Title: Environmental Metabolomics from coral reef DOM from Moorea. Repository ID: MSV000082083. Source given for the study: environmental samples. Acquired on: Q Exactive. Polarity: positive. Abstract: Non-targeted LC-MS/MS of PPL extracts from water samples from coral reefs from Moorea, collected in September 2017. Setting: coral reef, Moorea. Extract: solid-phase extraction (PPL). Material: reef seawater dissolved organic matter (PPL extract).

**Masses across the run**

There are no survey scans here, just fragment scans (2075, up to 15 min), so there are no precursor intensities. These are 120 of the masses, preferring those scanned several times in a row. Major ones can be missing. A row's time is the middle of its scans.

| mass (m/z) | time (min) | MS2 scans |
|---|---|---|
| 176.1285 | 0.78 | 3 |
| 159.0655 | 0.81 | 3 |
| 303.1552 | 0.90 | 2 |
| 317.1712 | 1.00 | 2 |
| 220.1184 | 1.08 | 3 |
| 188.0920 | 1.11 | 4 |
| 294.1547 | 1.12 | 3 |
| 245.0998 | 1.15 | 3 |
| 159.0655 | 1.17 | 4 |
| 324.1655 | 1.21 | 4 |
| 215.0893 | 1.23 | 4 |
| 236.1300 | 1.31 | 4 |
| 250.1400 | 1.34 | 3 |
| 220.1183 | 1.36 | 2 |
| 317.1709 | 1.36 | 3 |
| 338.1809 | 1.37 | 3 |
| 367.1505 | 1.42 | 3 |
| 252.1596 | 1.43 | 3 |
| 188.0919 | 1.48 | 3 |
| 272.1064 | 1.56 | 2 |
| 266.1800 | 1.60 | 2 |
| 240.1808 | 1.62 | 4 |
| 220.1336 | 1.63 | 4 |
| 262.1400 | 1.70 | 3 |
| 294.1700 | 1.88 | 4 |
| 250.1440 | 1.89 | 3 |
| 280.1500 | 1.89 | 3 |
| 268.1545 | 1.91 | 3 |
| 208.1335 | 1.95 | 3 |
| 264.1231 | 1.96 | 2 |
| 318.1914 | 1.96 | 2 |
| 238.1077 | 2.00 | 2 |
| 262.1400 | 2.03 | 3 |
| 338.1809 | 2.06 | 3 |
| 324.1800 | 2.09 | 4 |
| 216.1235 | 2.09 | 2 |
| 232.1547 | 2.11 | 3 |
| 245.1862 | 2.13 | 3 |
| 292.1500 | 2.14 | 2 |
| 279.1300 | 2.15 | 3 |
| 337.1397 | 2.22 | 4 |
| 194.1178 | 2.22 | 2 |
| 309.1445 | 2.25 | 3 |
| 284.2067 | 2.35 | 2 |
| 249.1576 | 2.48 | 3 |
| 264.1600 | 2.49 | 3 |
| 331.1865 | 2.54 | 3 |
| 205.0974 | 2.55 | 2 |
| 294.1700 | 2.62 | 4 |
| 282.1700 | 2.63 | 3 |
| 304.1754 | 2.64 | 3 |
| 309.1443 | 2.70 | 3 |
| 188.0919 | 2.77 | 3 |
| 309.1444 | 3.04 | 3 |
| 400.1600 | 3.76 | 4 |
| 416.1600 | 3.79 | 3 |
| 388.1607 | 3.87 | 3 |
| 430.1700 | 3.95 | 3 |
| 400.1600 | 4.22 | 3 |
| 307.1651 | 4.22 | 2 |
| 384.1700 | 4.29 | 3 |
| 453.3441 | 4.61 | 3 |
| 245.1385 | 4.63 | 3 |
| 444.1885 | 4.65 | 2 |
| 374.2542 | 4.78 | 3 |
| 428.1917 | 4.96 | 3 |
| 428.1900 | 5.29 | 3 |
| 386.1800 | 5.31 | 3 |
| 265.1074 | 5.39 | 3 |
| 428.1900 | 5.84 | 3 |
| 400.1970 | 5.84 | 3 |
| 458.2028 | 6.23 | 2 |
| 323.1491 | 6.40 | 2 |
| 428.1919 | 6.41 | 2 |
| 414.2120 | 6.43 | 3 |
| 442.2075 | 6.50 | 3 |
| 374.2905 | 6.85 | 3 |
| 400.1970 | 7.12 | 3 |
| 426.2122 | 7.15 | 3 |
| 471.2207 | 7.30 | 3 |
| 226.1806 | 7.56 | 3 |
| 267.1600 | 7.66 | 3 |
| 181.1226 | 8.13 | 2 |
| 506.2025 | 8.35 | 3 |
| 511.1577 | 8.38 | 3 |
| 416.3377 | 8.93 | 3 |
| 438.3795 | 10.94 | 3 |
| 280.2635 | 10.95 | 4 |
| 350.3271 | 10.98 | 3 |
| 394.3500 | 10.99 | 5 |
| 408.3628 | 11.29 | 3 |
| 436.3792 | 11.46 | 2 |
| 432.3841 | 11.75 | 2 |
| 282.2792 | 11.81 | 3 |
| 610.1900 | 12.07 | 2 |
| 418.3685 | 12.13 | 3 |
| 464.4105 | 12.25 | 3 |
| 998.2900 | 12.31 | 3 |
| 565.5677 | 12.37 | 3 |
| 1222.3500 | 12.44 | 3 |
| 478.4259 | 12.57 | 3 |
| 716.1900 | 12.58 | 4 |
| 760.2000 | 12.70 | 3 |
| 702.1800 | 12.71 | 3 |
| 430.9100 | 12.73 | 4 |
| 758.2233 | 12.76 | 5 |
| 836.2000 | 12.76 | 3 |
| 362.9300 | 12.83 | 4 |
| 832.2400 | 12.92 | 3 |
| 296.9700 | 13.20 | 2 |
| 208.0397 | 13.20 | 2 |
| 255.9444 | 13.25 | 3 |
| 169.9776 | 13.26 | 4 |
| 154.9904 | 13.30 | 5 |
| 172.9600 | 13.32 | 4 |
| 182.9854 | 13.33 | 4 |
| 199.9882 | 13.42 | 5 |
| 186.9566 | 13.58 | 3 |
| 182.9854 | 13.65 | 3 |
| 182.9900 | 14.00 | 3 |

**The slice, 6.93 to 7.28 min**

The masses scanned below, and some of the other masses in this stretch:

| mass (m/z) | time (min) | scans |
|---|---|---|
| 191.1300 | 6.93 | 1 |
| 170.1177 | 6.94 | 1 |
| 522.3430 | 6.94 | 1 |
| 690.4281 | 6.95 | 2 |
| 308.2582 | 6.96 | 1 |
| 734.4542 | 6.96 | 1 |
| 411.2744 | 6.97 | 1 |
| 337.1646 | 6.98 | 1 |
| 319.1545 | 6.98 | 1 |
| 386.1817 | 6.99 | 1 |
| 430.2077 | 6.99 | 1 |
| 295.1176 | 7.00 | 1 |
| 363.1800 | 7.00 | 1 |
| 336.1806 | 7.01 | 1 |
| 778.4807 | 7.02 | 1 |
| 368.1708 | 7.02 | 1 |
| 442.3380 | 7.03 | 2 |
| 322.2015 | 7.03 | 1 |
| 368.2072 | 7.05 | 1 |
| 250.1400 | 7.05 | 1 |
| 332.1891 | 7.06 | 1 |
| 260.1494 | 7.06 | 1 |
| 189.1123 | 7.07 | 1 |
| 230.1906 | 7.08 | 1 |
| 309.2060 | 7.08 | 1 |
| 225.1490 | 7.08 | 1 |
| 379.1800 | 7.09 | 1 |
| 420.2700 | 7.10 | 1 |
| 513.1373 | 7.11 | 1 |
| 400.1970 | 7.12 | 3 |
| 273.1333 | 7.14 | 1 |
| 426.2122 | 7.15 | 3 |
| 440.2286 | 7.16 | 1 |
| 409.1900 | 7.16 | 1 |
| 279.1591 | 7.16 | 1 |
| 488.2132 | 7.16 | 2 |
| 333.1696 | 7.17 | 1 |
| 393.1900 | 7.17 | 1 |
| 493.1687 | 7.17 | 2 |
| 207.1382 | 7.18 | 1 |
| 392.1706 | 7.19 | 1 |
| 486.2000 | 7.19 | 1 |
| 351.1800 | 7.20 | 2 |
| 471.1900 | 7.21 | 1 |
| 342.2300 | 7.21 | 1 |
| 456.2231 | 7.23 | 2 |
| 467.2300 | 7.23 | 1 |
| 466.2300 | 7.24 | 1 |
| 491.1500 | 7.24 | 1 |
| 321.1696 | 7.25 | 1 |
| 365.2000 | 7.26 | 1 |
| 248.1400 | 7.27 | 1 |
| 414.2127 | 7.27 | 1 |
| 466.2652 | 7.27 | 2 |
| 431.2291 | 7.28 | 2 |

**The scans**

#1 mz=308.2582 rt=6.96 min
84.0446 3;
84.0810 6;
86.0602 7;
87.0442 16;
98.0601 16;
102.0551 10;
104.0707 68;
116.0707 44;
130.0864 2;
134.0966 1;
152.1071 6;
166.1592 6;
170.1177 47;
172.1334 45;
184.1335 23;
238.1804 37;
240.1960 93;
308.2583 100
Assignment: Composition C19H34NO2+; not identified further. Estimated probability 1.00.
Peak formulas, by exact mass: 308.2583: C19H34NO2+ (precursor); 240.1960: C14H26NO2+ (loss of C5H8); 238.1804: C14H24NO2+ (loss of C5H10); 184.1335: C10H18NO2+ (loss of C9H16); 172.1334: C9H18NO2+ (loss of C10H16); 170.1177: C9H16NO2+ (loss of C10H18); 166.1592: C11H20N+ (loss of C8H14O2); 152.1071: C9H14NO+ (loss of C10H20O); 116.0707: C5H10NO2+ (loss of C14H24); 104.0707: C4H10NO2+; 102.0551: C4H8NO2+; 98.0601: C5H8NO+; 87.0442: C4H7O2+; 86.0602: C4H8NO+; 84.0810: C5H10N+

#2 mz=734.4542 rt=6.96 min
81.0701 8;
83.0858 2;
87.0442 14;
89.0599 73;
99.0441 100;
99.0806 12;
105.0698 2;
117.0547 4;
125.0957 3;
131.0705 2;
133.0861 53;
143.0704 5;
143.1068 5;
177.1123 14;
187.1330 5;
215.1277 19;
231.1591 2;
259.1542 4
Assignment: Ion C33H68NO16+, likely [M+NH4]+ of C33H64O16; structure open. Estimated probability 0.97.
Peak formulas, by exact mass: 215.1277: C11H19O4+; 187.1330: C10H19O3+; 177.1123: C8H17O4+; 143.1068: C8H15O2+; 143.0704: C7H11O3+; 133.0861: C6H13O3+; 117.0547: C5H9O3+; 99.0806: C6H11O+; 99.0441: C5H7O2+; 89.0599: C4H9O2+; 87.0442: C4H7O2+; 81.0701: C6H9+

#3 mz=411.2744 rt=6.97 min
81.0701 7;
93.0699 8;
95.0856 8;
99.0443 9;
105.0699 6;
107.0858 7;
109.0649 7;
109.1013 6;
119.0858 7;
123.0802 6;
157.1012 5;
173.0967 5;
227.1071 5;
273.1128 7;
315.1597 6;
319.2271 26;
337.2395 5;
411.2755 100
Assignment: Tentative composition C23H39O6+. Estimated probability 0.81.
Peak formulas, by exact mass: 411.2755: C23H39O6+ (precursor); 319.2271: C20H31O3+ (loss of C3H8O3); 173.0967: C12H13O+; 157.1012: C12H13+; 123.0802: C8H11O+; 119.0858: C9H11+; 109.1013: C8H13+; 109.0649: C7H9O+; 107.0858: C8H11+; 105.0699: C8H9+; 99.0443: C5H7O2+; 95.0856: C7H11+; 93.0699: C7H9+; 81.0701: C6H9+

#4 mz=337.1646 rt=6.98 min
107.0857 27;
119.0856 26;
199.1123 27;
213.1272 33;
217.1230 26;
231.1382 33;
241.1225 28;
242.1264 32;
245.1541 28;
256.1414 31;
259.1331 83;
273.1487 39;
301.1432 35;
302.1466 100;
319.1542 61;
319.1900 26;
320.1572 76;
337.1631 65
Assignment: Ion C18H25O6+, likely [M+H]+ of C18H24O6; structure open. Estimated probability 0.95.
Peak formulas, by exact mass: 337.1631: C18H25O6+ (precursor); 319.1542: C18H23O5+ (loss of H2O); 301.1432: C18H21O4+ (loss of 2 H2O); 273.1487: C17H21O3+ (loss of CH2O2 + H2O); 259.1331: C16H19O3+ (loss of C2H6O3); 245.1541: C16H21O2+ (loss of C2H4O4); 241.1225: C16H17O2+; 231.1382: C15H19O2+ (loss of C3H6O4); 217.1230: C14H17O2+ (loss of C4H8O4); 213.1272: C15H17O+ (loss of C3H8O5); 199.1123: C14H15O+ (loss of C4H10O5); 119.0856: C9H11+; 107.0857: C8H11+

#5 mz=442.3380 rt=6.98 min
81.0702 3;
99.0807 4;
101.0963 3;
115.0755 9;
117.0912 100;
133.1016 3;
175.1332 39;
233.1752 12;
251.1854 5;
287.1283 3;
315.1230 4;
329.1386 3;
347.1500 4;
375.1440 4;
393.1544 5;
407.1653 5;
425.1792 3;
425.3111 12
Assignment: [M+NH4]+ of C21H44O8, probably PPG (7), CC(O)COC(C)COC(C)COC(C)COC(C)COC(C)COC(C)CO. Estimated probability 0.73. Likely class: Organooxygen compounds.
Possible structures for C21H44O8 [M+NH4]+ (probability): PPG (7), CC(O)COC(C)COC(C)COC(C)COC(C)COC(C)COC(C)CO, p=0.73; CC(O)COCC(C)OCC(C)OCC(C)OCC(C)OCC(C)OCC(C)O, p=0.04; other, p=0.23
Peak formulas, by exact mass: 425.3111: C21H45O8+ (loss of NH3); 251.1854: C12H27O5+ (loss of C9H21NO3); 233.1752: C12H25O4+; 175.1332: C9H19O3+; 117.0912: C6H13O2+; 115.0755: C6H11O2+; 99.0807: C6H11O+

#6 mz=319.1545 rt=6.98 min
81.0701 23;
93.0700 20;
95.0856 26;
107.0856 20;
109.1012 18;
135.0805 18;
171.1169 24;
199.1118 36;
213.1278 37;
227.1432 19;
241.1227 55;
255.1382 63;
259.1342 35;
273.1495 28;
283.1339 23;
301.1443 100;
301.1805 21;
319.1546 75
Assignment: Elutes with scan 4, and the two masses fit one molecule, C18H24O6, as [M+H]+ there and [M+H-H2O]+ here. So this ion is probably C18H23O5+.
Peak formulas, by exact mass: 319.1546: C18H23O5+ (precursor); 301.1443: C18H21O4+ (loss of H2O); 283.1339: C18H19O3+ (loss of 2 H2O); 273.1495: C17H21O3+ (loss of CH2O2); 255.1382: C17H19O2+ (loss of CH2O2 + H2O); 241.1227: C16H17O2+ (loss of C2H6O3); 227.1432: C16H19O+ (loss of C2H4O4); 213.1278: C15H17O+ (loss of C3H6O4); 199.1118: C14H15O+ (loss of C4H8O4); 171.1169: C13H15+ (loss of C5H8O5); 135.0805: C9H11O+ (loss of C9H12O4); 109.1012: C8H13+; 107.0856: C8H11+; 95.0856: C7H11+; 93.0700: C7H9+; 81.0701: C6H9+

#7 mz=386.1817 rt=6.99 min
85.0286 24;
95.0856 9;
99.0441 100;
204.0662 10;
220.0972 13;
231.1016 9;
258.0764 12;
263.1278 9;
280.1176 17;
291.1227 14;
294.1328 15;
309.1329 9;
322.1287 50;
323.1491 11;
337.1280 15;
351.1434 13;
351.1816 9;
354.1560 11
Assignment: Composition C18H28NO8+; not identified further. Estimated probability 1.00.
Peak formulas, by exact mass: 354.1560: C17H24NO7+ (loss of CH4O); 351.1434: C18H23O7+ (loss of H2O + NH3); 337.1280: C17H21O7+; 323.1491: C17H23O6+ (loss of CH5NO2); 322.1287: C16H20NO6+; 309.1329: C16H21O6+ (loss of C2H7NO2); 291.1227: C16H19O5+; 280.1176: C14H18NO5+ (loss of C4H10O3); 263.1278: C15H19O4+ (loss of C3H9NO4); 220.0972: C12H14NO3+ (loss of C6H14O5); 204.0662: C11H10NO3+; 99.0441: C5H7O2+; 95.0856: C7H11+; 85.0286: C4H5O2+

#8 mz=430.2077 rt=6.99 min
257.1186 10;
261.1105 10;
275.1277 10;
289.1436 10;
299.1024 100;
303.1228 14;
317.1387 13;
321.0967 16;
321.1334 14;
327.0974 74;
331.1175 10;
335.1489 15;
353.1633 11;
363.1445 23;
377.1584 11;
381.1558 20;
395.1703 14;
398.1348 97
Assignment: Composition C20H32NO9+; not identified further. This scan alone may not settle the call.

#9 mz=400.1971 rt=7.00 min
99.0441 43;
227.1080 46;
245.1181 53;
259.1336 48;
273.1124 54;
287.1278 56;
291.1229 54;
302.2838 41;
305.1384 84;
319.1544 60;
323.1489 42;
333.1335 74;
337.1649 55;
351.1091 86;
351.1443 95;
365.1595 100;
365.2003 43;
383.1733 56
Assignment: Ion C19H30NO8+, likely [M+NH4]+ of C19H26O8; structure open. Estimated probability 0.90.
Peak formulas, by exact mass: 365.1595: C19H25O7+ (loss of H2O + NH3); 351.1443: C18H23O7+; 337.1649: C18H25O6+ (loss of CH5NO2); 333.1335: C18H21O6+; 323.1489: C17H23O6+ (loss of C2H7NO2); 319.1544: C18H23O5+; 305.1384: C17H21O5+; 291.1229: C16H19O5+; 287.1278: C17H19O4+; 273.1124: C16H17O4+; 259.1336: C16H19O3+; 99.0441: C5H7O2+

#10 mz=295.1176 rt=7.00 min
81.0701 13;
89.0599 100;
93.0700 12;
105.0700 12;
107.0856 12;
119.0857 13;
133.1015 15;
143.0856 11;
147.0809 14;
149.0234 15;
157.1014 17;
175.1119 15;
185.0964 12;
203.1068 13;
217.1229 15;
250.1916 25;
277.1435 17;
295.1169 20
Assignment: Ion C15H19O6+, likely [M+H]+ of C15H18O6; structure open. Estimated probability 0.77.
Peak formulas, by exact mass: 295.1169: C15H19O6+ (precursor); 217.1229: C14H17O2+ (loss of CH2O4); 203.1068: C13H15O2+ (loss of C2H4O4); 185.0964: C13H13O+ (loss of C2H6O5); 175.1119: C12H15O+ (loss of C3H4O5); 157.1014: C12H13+ (loss of C3H6O6); 149.0234: C8H5O3+ (loss of C7H14O3); 147.0809: C10H11O+ (loss of C5H8O5); 143.0856: C11H11+ (loss of C4H8O6); 133.1015: C10H13+ (loss of C5H6O6); 119.0857: C9H11+ (loss of C6H8O6); 107.0856: C8H11+ (loss of C7H8O6); 105.0700: C8H9+ (loss of C7H10O6); 93.0700: C7H9+; 89.0599: C4H9O2+; 81.0701: C6H9+

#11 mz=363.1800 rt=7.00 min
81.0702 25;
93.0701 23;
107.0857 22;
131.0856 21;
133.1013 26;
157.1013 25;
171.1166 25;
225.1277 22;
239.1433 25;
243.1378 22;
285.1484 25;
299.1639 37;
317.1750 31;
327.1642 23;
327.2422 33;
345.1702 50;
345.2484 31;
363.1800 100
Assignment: Ion C20H27O6+, likely [M+H]+ of C20H26O6; structure open. Estimated probability 0.83.
Peak formulas, by exact mass: 363.1800: C20H27O6+ (precursor); 345.1702: C20H25O5+ (loss of H2O); 317.1750: C19H25O4+ (loss of CH2O2); 299.1639: C19H23O3+ (loss of CH2O2 + H2O); 285.1484: C18H21O3+ (loss of C2H6O3); 243.1378: C16H19O2+ (loss of C4H8O4); 239.1433: C17H19O+ (loss of C3H8O5); 225.1277: C16H17O+ (loss of C4H10O5); 171.1166: C13H15+ (loss of C7H12O6); 157.1013: C12H13+; 133.1013: C10H13+; 131.0856: C10H11+; 107.0857: C8H11+; 93.0701: C7H9+; 81.0702: C6H9+

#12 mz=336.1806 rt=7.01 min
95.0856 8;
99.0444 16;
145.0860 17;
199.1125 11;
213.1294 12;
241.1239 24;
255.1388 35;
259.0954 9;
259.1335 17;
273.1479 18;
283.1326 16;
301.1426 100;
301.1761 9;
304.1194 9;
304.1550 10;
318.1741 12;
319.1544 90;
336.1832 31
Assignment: Ion C18H26NO5+, likely [M+NH4]+ of C18H22O5; structure open. Estimated probability 0.94.
Peak formulas, by exact mass: 336.1832: C18H26NO5+ (precursor); 319.1544: C18H23O5+ (loss of NH3); 304.1550: C17H22NO4+ (loss of CH4O); 283.1326: C18H19O3+ (loss of 2 H2O + NH3); 273.1479: C17H21O3+ (loss of CH5NO2); 259.1335: C16H19O3+ (loss of C2H7NO2); 255.1388: C17H19O2+; 199.1125: C14H15O+ (loss of C4H11NO4); 145.0860: C7H13O3+ (loss of C11H13NO2); 99.0444: C5H7O2+; 95.0856: C7H11+

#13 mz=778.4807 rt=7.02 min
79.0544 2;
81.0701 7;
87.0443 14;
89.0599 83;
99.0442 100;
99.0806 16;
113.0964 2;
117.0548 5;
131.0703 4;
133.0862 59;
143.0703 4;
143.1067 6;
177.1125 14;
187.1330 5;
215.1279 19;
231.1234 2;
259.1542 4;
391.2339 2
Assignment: Ion C35H72NO17+, likely [M+NH4]+ of C35H68O17; structure open. Estimated probability 0.97.
Possible structures for C35H68O17 [M+NH4]+ (probability): C#CCOCCOCCOCCOCCOCCOCCOCCOCCOCCOCCOCCOCCOCCOCCOCCOCCO, p=0.16; other, p=0.84
Peak formulas, by exact mass: 215.1279: C11H19O4+; 187.1330: C10H19O3+; 177.1125: C8H17O4+; 143.1067: C8H15O2+; 143.0703: C7H11O3+; 133.0862: C6H13O3+; 117.0548: C5H9O3+; 99.0806: C6H11O+; 99.0442: C5H7O2+; 89.0599: C4H9O2+; 87.0443: C4H7O2+; 81.0701: C6H9+

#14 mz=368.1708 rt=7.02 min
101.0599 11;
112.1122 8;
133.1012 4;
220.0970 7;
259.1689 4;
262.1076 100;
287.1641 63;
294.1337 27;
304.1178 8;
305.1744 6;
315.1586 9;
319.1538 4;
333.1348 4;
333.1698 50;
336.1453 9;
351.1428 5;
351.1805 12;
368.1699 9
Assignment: Tentative composition C18H26NO7+. Estimated probability 0.62.
Peak formulas, by exact mass: 368.1699: C18H26NO7+ (precursor); 336.1453: C17H22NO6+ (loss of CH4O); 304.1178: C16H18NO5+; 294.1337: C15H20NO5+ (loss of C3H6O2); 262.1076: C14H16NO4+ (loss of C4H10O3); 259.1689: C17H23O2+ (loss of CH3NO5); 220.0970: C12H14NO3+ (loss of C6H12O4); 112.1122: C7H14N+; 101.0599: C5H9O2+

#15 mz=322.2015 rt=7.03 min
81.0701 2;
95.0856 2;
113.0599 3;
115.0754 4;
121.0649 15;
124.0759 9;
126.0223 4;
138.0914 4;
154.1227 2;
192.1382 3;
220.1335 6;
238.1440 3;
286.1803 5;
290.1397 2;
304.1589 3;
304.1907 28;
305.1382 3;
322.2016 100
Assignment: Composition C18H28NO4+; not identified further. Estimated probability 0.99.
Peak formulas, by exact mass: 322.2016: C18H28NO4+ (precursor); 304.1907: C18H26NO3+ (loss of H2O); 286.1803: C18H24NO2+ (loss of 2 H2O); 238.1440: C13H20NO3+ (loss of C5H8O); 220.1335: C13H18NO2+ (loss of C5H10O2); 192.1382: C12H18NO+ (loss of C6H10O3); 154.1227: C9H16NO+ (loss of C9H12O3); 138.0914: C8H12NO+ (loss of C10H16O3); 124.0759: C7H10NO+ (loss of C11H18O3); 121.0649: C8H9O+; 115.0754: C6H11O2+; 113.0599: C6H9O2+; 95.0856: C7H11+; 81.0701: C6H9+

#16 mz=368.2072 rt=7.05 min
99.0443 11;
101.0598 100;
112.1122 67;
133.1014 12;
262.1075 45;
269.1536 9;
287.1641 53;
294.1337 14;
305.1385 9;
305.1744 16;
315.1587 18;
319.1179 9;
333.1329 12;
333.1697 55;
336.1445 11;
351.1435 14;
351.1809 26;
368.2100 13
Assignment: Composition C19H30NO6+; not identified further. Estimated probability 1.00.
Peak formulas, by exact mass: 368.2100: C19H30NO6+ (precursor); 351.1809: C19H27O6+ (loss of NH3); 333.1697: C19H25O5+ (loss of H2O + NH3); 315.1587: C19H23O4+ (loss of 2 H2O + NH3); 305.1744: C18H25O4+ (loss of CH5NO2); 305.1385: C17H21O5+; 294.1337: C15H20NO5+ (loss of C4H10O); 287.1641: C18H23O3+; 269.1536: C18H21O2+; 133.1014: C10H13+; 101.0598: C5H9O2+; 99.0443: C5H7O2+

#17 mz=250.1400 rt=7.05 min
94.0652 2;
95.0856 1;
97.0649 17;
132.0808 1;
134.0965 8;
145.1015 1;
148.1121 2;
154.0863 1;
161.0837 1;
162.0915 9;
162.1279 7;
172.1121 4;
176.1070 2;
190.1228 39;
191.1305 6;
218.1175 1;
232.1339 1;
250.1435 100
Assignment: Fragments with one fitting formula: 97.0649 C6H9O+, 94.0652 C6H8N+. Formula: undetermined. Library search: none.

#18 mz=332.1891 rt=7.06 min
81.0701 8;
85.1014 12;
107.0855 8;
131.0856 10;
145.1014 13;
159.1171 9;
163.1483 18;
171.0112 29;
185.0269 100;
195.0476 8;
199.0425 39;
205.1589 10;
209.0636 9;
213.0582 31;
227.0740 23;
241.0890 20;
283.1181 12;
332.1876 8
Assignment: Tentative composition C16H30NO4S+. Much of the strong signal is not assigned to this ion.

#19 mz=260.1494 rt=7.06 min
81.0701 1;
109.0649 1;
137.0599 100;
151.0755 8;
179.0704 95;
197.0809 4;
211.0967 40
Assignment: Ion C12H22NO5+, likely [M+NH4]+ of C12H18O5; structure open. Estimated probability 0.96.
Peak formulas, by exact mass: 211.0967: C11H15O4+; 197.0809: C10H13O4+; 179.0704: C10H11O3+; 151.0755: C9H11O2+; 137.0599: C8H9O2+

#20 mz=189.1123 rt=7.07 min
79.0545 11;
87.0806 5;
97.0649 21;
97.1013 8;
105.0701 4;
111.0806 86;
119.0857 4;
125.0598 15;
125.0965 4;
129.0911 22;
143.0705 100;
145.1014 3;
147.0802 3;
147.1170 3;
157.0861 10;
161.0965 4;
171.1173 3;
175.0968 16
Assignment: Ion C9H17O4+, likely [M+H]+ of C9H16O4; structure open. Estimated probability 0.98.
Peak formulas, by exact mass: 175.0968: C8H15O4+ (loss of CH2); 157.0861: C8H13O3+ (loss of CH4O); 143.0705: C7H11O3+ (loss of C2H6O); 129.0911: C7H13O2+ (loss of C2H4O2); 125.0965: C8H13O+ (loss of CH2O2 + H2O); 125.0598: C7H9O2+; 111.0806: C7H11O+ (loss of C2H6O3); 105.0701: C8H9+; 97.1013: C7H13+ (loss of C2H4O4); 97.0649: C6H9O+ (loss of C3H8O3); 87.0806: C5H11O+ (loss of C4H6O3); 79.0545: C6H7+

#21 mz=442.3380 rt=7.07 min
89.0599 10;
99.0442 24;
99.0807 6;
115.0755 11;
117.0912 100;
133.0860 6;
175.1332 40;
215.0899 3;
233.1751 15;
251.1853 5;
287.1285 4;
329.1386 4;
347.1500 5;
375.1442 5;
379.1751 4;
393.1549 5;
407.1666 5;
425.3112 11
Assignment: [M+NH4]+ of C21H44O8, probably PPG (7), CC(O)COC(C)COC(C)COC(C)COC(C)COC(C)COC(C)CO. Estimated probability 0.72. Likely class: Organooxygen compounds.
Possible structures for C21H44O8 [M+NH4]+ (probability): PPG (7), CC(O)COC(C)COC(C)COC(C)COC(C)COC(C)COC(C)CO, p=0.72; CC(O)COCC(C)OCC(C)OCC(C)OCC(C)OCC(C)OCC(C)O, p=0.04; other, p=0.24
Peak formulas, by exact mass: 425.3112: C21H45O8+ (loss of NH3); 251.1853: C12H27O5+ (loss of C9H21NO3); 233.1751: C12H25O4+; 175.1332: C9H19O3+; 133.0860: C6H13O3+; 117.0912: C6H13O2+; 115.0755: C6H11O2+; 99.0807: C6H11O+; 99.0442: C5H7O2+; 89.0599: C4H9O2+

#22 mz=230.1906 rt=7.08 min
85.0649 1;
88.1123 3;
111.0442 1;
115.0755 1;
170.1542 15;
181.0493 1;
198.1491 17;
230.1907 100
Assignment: Formula: undetermined. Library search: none.

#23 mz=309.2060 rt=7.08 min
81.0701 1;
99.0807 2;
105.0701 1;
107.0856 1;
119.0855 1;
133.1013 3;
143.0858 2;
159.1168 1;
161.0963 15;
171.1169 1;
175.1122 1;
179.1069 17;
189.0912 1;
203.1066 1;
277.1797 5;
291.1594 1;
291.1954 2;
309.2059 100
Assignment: Tentative composition C18H29O4+. Estimated probability 0.75.
Peak formulas, by exact mass: 309.2059: C18H29O4+ (precursor); 291.1954: C18H27O3+ (loss of H2O); 277.1797: C17H25O3+ (loss of CH4O); 179.1069: C11H15O2+ (loss of C7H14O2); 175.1122: C12H15O+ (loss of C6H14O3); 161.0963: C11H13O+ (loss of C7H16O3); 159.1168: C12H15+ (loss of C6H14O4); 143.0858: C11H11+; 133.1013: C10H13+ (loss of C8H16O4); 119.0855: C9H11+ (loss of C9H18O4); 107.0856: C8H11+; 105.0701: C8H9+; 99.0807: C6H11O+; 81.0701: C6H9+

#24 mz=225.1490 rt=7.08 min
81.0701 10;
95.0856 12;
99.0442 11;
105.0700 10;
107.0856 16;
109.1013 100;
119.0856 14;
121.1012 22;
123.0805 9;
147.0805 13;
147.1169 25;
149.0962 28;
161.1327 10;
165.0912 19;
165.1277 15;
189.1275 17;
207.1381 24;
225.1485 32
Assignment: Ion C13H21O3+, likely [M+H]+ of C13H20O3; structure open. Estimated probability 0.90.
Peak formulas, by exact mass: 225.1485: C13H21O3+ (precursor); 207.1381: C13H19O2+ (loss of H2O); 189.1275: C13H17O+ (loss of 2 H2O); 165.1277: C11H17O+ (loss of C2H4O2); 165.0912: C10H13O2+ (loss of C3H8O); 161.1327: C12H17+ (loss of CH2O2 + H2O); 149.0962: C10H13O+ (loss of C3H8O2); 147.1169: C11H15+ (loss of C2H6O3); 147.0805: C10H11O+; 123.0805: C8H11O+ (loss of C5H10O2); 121.1012: C9H13+ (loss of C4H8O3); 119.0856: C9H11+ (loss of C4H10O3); 109.1013: C8H13+ (loss of C5H8O3); 107.0856: C8H11+ (loss of C5H10O3); 105.0700: C8H9+ (loss of C5H12O3); 99.0442: C5H7O2+ (loss of C8H14O); 95.0856: C7H11+ (loss of C6H10O3); 81.0701: C6H9+ (loss of C7H12O3)

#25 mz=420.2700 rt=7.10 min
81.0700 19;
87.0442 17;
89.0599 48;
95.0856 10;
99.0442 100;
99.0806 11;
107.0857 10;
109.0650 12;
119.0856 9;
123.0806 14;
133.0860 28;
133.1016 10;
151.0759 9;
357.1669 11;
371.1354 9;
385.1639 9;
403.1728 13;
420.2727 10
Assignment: Fragments with one fitting formula: 151.0759 C9H11O2+, 133.1016 C10H13+, 133.0860 C6H13O3+, 123.0806 C8H11O+, 119.0856 C9H11+, 109.0650 C7H9O+, 107.0857 C8H11+, 99.0806 C6H11O+, 99.0442 C5H7O2+, 95.0856 C7H11+, 89.0599 C4H9O2+, 87.0442 C4H7O2+, 81.0700 C6H9+. Possible markers: 133.0860 (polyethylene glycol unit), 89.0599 (polyethylene glycol unit). Formula: undetermined. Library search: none.

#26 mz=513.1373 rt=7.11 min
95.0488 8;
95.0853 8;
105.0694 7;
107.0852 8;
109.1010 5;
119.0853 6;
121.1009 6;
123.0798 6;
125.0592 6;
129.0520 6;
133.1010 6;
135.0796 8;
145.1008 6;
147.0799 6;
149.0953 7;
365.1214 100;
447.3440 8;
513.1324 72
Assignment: Fragments with one fitting formula: 145.1008 C11H13+, 133.1010 C10H13+, 121.1009 C9H13+, 119.0853 C9H11+, 109.1010 C8H13+, 107.0852 C8H11+, 95.0853 C7H11+, 95.0488 C6H7O+. Formula: undetermined. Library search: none.

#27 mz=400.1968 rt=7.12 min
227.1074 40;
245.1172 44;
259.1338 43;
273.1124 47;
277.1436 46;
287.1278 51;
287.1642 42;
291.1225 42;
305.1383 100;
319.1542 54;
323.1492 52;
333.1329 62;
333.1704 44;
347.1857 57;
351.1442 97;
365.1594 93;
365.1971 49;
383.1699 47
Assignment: Ion C19H30NO8+, likely [M+NH4]+ of C19H26O8; structure open. Estimated probability 0.94.
Peak formulas, by exact mass: 383.1699: C19H27O8+ (loss of NH3); 365.1594: C19H25O7+ (loss of H2O + NH3); 351.1442: C18H23O7+; 333.1329: C18H21O6+; 323.1492: C17H23O6+ (loss of C2H7NO2); 319.1542: C18H23O5+; 305.1383: C17H21O5+; 291.1225: C16H19O5+; 287.1642: C18H23O3+; 287.1278: C17H19O4+; 277.1436: C16H21O4+ (loss of C3H9NO4); 273.1124: C16H17O4+; 259.1338: C16H19O3+

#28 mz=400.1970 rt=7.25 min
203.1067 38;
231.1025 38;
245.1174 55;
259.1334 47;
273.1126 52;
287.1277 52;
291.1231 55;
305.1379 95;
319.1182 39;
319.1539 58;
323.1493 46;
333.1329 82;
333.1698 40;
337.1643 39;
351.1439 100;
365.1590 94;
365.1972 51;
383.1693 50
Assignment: Ion C19H30NO8+, likely [M+NH4]+ of C19H26O8; structure open. Estimated probability 0.94.
Peak formulas, by exact mass: 383.1693: C19H27O8+ (loss of NH3); 365.1590: C19H25O7+ (loss of H2O + NH3); 351.1439: C18H23O7+; 337.1643: C18H25O6+ (loss of CH5NO2); 333.1329: C18H21O6+; 323.1493: C17H23O6+ (loss of C2H7NO2); 319.1539: C18H23O5+; 319.1182: C17H19O6+; 305.1379: C17H21O5+; 291.1231: C16H19O5+; 287.1277: C17H19O4+; 273.1126: C16H17O4+; 259.1334: C16H19O3+; 203.1067: C13H15O2+ (loss of C6H15NO6)

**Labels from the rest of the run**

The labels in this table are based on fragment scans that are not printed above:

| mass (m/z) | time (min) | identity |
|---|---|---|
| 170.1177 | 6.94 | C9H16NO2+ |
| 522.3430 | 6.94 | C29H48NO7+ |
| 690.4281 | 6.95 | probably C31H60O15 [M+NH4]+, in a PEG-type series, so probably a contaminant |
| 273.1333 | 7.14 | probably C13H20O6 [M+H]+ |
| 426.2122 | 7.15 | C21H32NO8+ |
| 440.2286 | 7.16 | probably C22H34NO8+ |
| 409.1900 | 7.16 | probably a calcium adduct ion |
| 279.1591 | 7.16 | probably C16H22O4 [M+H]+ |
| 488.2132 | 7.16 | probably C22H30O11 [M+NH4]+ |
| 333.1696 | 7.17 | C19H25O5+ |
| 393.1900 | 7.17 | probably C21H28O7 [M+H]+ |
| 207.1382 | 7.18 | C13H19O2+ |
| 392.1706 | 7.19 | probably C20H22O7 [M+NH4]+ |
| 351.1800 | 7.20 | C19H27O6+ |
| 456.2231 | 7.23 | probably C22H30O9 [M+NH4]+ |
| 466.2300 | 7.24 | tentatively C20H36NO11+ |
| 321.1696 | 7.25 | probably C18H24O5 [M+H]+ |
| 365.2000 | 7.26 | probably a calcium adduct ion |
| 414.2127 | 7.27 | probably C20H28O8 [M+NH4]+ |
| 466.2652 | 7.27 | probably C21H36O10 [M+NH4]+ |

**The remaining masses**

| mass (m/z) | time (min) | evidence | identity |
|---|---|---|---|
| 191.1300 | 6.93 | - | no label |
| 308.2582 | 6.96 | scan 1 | C19H34NO2+ |
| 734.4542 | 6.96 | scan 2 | probably C33H64O16 [M+NH4]+, in a PEG-type series, so probably a contaminant |
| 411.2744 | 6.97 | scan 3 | tentatively C23H39O6+ |
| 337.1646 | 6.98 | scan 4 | probably C18H24O6 [M+H]+ |
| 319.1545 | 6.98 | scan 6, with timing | probably [M+H]+ of the molecule that gives 336.1806 (C18H22O5) |
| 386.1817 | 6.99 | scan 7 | C18H28NO8+ |
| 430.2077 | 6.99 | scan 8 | probably C20H32NO9+ |
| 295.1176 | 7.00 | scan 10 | probably C15H18O6 [M+H]+ |
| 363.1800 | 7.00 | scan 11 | probably C20H26O6 [M+H]+ |
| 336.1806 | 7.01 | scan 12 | probably C18H22O5 [M+NH4]+ |
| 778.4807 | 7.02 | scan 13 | probably C35H68O17 [M+NH4]+, in a PEG-type series, so probably a contaminant |
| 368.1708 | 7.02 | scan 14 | tentatively C18H26NO7+ |
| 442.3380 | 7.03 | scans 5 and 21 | likely PPG (7), C21H44O8 [M+NH4]+, usually a lab contaminant |
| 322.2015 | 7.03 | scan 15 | C18H28NO4+ |
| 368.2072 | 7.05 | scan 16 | C19H30NO6+ |
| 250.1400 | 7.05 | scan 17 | no label |
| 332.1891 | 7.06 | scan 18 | tentatively C16H30NO4S+ (the spectrum may be mixed) |
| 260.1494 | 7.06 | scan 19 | probably C12H18O5 [M+NH4]+ |
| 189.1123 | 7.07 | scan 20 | probably C9H16O4 [M+H]+ |
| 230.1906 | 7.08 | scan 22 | no label |
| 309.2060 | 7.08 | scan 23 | tentatively C18H29O4+ |
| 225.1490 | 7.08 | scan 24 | probably C13H20O3 [M+H]+ |
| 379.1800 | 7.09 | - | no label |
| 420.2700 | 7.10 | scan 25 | no label |
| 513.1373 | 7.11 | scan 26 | no label |
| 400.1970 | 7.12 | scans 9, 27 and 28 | probably C19H26O8 [M+NH4]+ |
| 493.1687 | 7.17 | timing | probably [M+Na]+ of the molecule that gives 488.2132 (C22H30O11) |
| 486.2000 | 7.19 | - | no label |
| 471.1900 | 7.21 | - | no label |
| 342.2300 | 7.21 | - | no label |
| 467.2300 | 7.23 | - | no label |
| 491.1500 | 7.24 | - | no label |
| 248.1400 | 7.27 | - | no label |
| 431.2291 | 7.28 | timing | probably [M+H-H2O]+ of the molecule that gives 466.2652 (C21H36O10) |

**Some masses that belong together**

- At 7.01 min, 2 masses probably come from one molecule, C18H22O5: 336.1806 [M+NH4]+ and 319.1545 [M+H]+.
- At 7.16 min, 2 masses probably come from one molecule, C22H30O11: 488.2132 [M+NH4]+ and 493.1687 [M+Na]+.
- At 7.27 min, 2 masses probably come from one molecule, C21H36O10: 466.2652 [M+NH4]+ and 431.2291 [M+H-H2O]+.